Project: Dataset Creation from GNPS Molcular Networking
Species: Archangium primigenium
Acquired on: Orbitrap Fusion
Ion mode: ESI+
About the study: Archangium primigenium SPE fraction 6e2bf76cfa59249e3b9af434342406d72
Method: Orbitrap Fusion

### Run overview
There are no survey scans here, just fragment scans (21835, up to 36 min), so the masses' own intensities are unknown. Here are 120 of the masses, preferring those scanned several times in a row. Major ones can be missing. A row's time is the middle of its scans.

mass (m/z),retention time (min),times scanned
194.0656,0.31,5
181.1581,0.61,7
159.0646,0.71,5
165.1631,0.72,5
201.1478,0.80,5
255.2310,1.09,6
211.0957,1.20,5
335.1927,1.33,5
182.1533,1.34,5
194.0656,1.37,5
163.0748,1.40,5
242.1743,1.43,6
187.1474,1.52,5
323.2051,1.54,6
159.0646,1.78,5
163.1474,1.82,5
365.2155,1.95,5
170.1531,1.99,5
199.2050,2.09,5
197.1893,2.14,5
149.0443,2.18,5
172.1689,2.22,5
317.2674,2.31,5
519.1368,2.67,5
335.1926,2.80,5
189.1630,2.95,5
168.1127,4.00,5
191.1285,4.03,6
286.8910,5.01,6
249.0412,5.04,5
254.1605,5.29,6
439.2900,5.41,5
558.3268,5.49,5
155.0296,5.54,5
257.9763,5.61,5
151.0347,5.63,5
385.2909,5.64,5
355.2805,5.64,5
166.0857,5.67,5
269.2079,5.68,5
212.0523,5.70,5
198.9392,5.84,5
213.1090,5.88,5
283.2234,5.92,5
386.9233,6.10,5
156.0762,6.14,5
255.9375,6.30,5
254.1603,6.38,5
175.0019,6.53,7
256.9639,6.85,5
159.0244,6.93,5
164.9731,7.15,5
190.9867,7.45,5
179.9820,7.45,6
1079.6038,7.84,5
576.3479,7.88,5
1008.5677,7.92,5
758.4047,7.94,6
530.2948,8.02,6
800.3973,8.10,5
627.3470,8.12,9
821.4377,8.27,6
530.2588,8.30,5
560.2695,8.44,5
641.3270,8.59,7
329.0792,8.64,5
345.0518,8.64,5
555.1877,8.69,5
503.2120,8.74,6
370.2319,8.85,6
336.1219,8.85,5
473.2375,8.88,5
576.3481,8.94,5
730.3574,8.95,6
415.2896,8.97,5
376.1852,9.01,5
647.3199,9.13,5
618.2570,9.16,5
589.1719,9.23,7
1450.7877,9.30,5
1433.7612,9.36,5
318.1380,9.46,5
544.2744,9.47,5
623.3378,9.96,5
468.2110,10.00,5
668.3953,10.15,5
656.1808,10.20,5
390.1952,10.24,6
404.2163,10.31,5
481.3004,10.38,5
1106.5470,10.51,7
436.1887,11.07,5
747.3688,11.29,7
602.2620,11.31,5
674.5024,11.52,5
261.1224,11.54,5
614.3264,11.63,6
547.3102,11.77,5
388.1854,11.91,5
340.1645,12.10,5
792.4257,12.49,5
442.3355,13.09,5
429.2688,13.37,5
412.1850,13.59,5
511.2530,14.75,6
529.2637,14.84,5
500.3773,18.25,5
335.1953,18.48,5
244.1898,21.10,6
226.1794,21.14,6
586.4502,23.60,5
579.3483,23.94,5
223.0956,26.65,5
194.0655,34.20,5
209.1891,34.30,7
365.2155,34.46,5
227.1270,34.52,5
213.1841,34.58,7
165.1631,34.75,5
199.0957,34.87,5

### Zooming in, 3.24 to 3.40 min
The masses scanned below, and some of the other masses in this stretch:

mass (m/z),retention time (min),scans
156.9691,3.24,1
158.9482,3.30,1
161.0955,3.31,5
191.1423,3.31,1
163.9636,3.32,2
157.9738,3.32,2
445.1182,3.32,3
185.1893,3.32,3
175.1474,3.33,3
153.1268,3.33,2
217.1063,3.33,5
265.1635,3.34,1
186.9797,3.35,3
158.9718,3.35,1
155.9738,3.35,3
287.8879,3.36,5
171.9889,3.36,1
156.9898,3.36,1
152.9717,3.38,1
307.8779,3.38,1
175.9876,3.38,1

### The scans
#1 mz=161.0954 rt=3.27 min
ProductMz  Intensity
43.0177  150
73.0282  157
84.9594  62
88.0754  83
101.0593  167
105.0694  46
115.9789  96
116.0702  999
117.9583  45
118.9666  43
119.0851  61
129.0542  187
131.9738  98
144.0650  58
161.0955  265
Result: Best ion formula, uncertain: C11H13O+. The call may need more than this one scan. Some main peaks are unassigned, so the spectrum may be mixed.

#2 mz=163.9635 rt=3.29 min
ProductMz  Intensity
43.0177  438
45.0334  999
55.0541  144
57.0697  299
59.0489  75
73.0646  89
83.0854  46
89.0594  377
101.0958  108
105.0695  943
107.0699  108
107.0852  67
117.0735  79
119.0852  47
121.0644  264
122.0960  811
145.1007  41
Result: No formula scored well. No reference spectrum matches.

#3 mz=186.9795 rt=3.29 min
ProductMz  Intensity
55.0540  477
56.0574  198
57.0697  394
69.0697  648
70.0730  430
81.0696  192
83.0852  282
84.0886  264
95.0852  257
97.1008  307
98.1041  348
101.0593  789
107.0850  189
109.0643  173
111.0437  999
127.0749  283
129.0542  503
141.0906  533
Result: Likely inorganic or metal-containing ion. A better scan would help confirm this. Estimated probability 0.78.

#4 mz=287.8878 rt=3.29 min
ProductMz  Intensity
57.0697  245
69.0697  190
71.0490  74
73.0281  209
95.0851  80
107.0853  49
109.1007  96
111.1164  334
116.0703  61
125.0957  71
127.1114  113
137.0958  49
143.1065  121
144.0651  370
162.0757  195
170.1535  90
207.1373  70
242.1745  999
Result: Likely inorganic or metal-containing ion. A better scan would help confirm this. Estimated probability 0.78.

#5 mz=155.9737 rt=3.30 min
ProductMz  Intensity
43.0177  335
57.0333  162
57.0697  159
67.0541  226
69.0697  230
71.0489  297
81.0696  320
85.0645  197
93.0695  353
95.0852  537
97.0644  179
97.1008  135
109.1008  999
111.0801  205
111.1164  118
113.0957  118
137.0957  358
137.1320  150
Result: Probably not a sample metabolite as such: iron adduct ion, FeC4H6NO2+. A better scan would help confirm this. Estimated probability 0.95.

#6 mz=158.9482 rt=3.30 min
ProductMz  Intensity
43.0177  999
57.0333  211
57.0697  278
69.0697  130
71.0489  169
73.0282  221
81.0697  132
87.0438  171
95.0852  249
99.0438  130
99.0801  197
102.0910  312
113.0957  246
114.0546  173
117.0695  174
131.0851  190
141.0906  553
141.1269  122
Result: No formula scored well. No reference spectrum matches.

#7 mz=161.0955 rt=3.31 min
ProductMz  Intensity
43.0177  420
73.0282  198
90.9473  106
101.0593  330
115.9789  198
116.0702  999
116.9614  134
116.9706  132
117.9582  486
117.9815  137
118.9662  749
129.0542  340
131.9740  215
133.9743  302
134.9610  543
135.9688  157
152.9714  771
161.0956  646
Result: Best ion formula, uncertain: C11H13O+. Another ion of the same compound would help confirm this. Some main peaks are unassigned, so the spectrum may be mixed.

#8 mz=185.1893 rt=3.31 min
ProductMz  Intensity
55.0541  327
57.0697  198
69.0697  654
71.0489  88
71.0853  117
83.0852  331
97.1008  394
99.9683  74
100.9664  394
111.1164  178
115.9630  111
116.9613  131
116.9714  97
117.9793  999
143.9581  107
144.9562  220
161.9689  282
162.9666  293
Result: Ion C12H25O+, likely [M+H]+ of C12H24O; structure open. Some main peaks are unassigned, so the spectrum may be mixed.

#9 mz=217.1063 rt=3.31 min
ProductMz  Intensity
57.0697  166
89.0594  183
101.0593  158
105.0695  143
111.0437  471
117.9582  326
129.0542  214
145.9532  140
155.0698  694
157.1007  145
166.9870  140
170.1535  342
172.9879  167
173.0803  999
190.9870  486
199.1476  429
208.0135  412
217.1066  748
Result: Best ion formula, uncertain: C10H17O5+.

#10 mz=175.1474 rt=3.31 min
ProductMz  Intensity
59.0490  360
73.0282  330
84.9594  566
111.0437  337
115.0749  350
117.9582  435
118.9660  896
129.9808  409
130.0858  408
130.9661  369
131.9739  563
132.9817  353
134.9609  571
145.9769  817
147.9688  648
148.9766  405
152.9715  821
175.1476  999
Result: Composition C13H19+; not identified further. Possibly formed in the source. Some main peaks are unassigned, so the spectrum may be mixed.

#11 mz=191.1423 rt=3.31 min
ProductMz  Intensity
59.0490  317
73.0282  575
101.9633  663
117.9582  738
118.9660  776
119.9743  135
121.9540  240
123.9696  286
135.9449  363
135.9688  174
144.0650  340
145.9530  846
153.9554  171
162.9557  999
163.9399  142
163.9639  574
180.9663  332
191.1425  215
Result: Best ion formula, uncertain: C13H19O+. The call may need more than this one scan. Some main peaks are unassigned, so the spectrum may be mixed.

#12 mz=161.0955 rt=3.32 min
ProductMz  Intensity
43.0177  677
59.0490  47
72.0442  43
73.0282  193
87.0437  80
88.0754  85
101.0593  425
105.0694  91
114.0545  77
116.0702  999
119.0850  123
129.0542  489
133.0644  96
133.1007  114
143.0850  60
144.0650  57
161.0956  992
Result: Best ion formula, uncertain: C11H13O+. The call may need more than this one scan.

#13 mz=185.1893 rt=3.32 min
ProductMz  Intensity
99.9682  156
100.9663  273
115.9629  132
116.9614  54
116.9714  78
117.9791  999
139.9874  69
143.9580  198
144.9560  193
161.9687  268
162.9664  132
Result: Composition C12H25O+; not identified further. A better scan would help confirm this. Some main peaks are unassigned, so the spectrum may be mixed.

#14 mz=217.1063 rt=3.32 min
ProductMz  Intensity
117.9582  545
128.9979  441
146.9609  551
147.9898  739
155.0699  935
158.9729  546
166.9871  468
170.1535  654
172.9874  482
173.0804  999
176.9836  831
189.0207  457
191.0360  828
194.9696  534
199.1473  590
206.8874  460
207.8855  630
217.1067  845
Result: Best ion formula, uncertain: C10H17O5+. Some main peaks are unassigned, so the spectrum may be mixed.

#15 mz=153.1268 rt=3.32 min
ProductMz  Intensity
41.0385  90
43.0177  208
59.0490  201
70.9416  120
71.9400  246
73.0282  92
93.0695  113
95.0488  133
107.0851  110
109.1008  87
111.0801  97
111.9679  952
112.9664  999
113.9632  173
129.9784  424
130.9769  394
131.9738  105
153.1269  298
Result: Ion C10H17O+, likely [M+H]+ of C10H16O; structure open. Some main peaks are unassigned, so the spectrum may be mixed.

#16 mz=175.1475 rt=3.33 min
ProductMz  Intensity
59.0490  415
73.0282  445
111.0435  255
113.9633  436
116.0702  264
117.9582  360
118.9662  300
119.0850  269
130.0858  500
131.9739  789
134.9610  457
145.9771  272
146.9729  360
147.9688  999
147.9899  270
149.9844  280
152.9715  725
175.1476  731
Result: Composition C13H19+; not identified further. Possibly formed in the source. Some main peaks are unassigned, so the spectrum may be mixed.

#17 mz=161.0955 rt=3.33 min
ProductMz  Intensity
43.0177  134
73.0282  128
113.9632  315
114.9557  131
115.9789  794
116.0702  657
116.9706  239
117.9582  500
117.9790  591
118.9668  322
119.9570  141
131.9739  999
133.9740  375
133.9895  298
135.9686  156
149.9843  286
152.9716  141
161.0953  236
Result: Composition C11H13O+; not identified further. Another ion of the same compound would help confirm this. Some main peaks are unassigned, so the spectrum may be mixed.

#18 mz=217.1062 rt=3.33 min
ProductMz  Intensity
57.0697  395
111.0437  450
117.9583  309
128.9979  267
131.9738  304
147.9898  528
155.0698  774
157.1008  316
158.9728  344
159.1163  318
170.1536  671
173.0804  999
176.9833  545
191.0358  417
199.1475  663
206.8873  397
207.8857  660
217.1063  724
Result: Best ion formula, uncertain: C10H17O5+. Some main peaks are unassigned, so the spectrum may be mixed.

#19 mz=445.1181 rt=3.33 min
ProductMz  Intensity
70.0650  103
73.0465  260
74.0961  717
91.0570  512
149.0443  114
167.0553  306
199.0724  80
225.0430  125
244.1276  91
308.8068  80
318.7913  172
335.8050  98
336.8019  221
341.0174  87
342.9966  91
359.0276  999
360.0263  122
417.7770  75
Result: Likely siloxane background ion. Estimated probability 0.57.

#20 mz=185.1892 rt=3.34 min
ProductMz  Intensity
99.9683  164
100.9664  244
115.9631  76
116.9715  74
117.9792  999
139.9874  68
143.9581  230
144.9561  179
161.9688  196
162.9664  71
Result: Composition C12H25O+; not identified further. A better scan would help confirm this. Some main peaks are unassigned, so the spectrum may be mixed.

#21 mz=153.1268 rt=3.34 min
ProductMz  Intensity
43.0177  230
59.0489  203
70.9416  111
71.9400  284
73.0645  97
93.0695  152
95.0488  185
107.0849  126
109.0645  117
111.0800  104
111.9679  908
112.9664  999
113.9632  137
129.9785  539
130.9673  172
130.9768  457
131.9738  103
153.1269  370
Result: Ion C10H17O+, likely [M+H]+ of C10H16O; structure open. Some main peaks are unassigned, so the spectrum may be mixed.

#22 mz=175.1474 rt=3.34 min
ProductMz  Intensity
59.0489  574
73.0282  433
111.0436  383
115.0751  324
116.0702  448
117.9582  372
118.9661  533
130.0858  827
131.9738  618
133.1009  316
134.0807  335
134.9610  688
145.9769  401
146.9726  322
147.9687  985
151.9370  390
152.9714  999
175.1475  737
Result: Composition C13H19+; not identified further. Possibly formed in the source. Some main peaks are unassigned, so the spectrum may be mixed.

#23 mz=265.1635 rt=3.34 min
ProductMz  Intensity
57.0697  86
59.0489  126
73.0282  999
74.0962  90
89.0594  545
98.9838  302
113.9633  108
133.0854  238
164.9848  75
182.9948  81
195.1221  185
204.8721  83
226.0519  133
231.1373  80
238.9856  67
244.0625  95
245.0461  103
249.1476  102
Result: Best ion formula, uncertain: C12H25O6+. The call may need more than this one scan. Estimated probability 0.79.
Peaks:
- 195.1221 = C8H19O5+
- 133.0854 = C6H13O3+
- 89.0594 = C4H9O2+
- 73.0282 = C3H5O2+
- 59.0489 = C3H7O+
- 57.0697 = C4H9+

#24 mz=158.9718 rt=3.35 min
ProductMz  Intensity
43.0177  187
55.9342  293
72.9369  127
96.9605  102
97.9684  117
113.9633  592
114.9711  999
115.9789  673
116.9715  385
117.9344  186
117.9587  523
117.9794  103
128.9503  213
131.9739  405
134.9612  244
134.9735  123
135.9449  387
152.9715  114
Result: Likely inorganic or metal-containing ion. Estimated probability 0.80.

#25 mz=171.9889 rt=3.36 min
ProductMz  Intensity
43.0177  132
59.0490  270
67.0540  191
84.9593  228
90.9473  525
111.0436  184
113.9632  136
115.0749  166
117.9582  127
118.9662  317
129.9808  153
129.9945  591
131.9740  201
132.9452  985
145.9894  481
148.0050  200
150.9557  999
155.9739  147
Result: Mass differences fit 3 H2O to 117.9582. Small ions: 43.0177 C2H3O+. No formula scored well. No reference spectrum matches.

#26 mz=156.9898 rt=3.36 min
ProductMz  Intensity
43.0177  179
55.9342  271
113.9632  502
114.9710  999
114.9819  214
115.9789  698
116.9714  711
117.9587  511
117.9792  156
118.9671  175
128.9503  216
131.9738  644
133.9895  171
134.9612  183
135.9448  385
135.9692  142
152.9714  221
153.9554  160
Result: Likely inorganic or metal-containing ion. Estimated probability 0.80.

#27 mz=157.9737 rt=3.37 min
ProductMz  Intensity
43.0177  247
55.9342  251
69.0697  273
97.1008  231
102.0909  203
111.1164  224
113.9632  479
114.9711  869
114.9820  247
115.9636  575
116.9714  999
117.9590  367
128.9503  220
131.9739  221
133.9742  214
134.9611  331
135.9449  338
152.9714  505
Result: Likely inorganic or metal-containing ion. Estimated probability 0.80.

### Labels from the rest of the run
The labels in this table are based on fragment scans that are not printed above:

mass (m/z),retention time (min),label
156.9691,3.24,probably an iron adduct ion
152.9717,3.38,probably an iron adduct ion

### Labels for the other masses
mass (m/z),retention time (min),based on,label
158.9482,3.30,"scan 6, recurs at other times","not assigned (perhaps background, or a peak's tail)"
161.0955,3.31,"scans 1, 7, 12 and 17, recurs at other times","tentatively C11H13O+ (the spectrum may be mixed) (perhaps background, or a peak's tail)"
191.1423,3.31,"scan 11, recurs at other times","tentatively C13H19O+ (the spectrum may be mixed) (perhaps background, or a peak's tail)"
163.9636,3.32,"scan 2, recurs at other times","not assigned (perhaps background, or a peak's tail)"
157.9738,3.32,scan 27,probably an inorganic or metal-containing ion
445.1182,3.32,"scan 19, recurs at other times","probably a siloxane background ion (perhaps background, or a peak's tail)"
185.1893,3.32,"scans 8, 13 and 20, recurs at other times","probably C12H24O [M+H]+ (the spectrum may be mixed) (perhaps background, or a peak's tail)"
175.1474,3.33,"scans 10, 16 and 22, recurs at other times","probably C13H19+ (the spectrum may be mixed) (perhaps background, or a peak's tail)"
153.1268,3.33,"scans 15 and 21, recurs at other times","probably C10H16O [M+H]+ (the spectrum may be mixed) (perhaps background, or a peak's tail)"
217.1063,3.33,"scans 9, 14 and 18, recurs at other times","tentatively C10H17O5+ (perhaps background, or a peak's tail)"
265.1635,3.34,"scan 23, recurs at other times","tentatively C12H25O6+ (perhaps background, or a peak's tail)"
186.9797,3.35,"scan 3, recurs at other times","probably an inorganic or metal-containing ion (perhaps background, or a peak's tail)"
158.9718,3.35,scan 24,probably an inorganic or metal-containing ion
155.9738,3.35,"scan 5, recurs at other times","probably an iron adduct ion (perhaps background, or a peak's tail)"
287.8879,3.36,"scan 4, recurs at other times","probably an inorganic or metal-containing ion (perhaps background, or a peak's tail)"
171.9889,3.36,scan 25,not assigned
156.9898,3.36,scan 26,probably an inorganic or metal-containing ion
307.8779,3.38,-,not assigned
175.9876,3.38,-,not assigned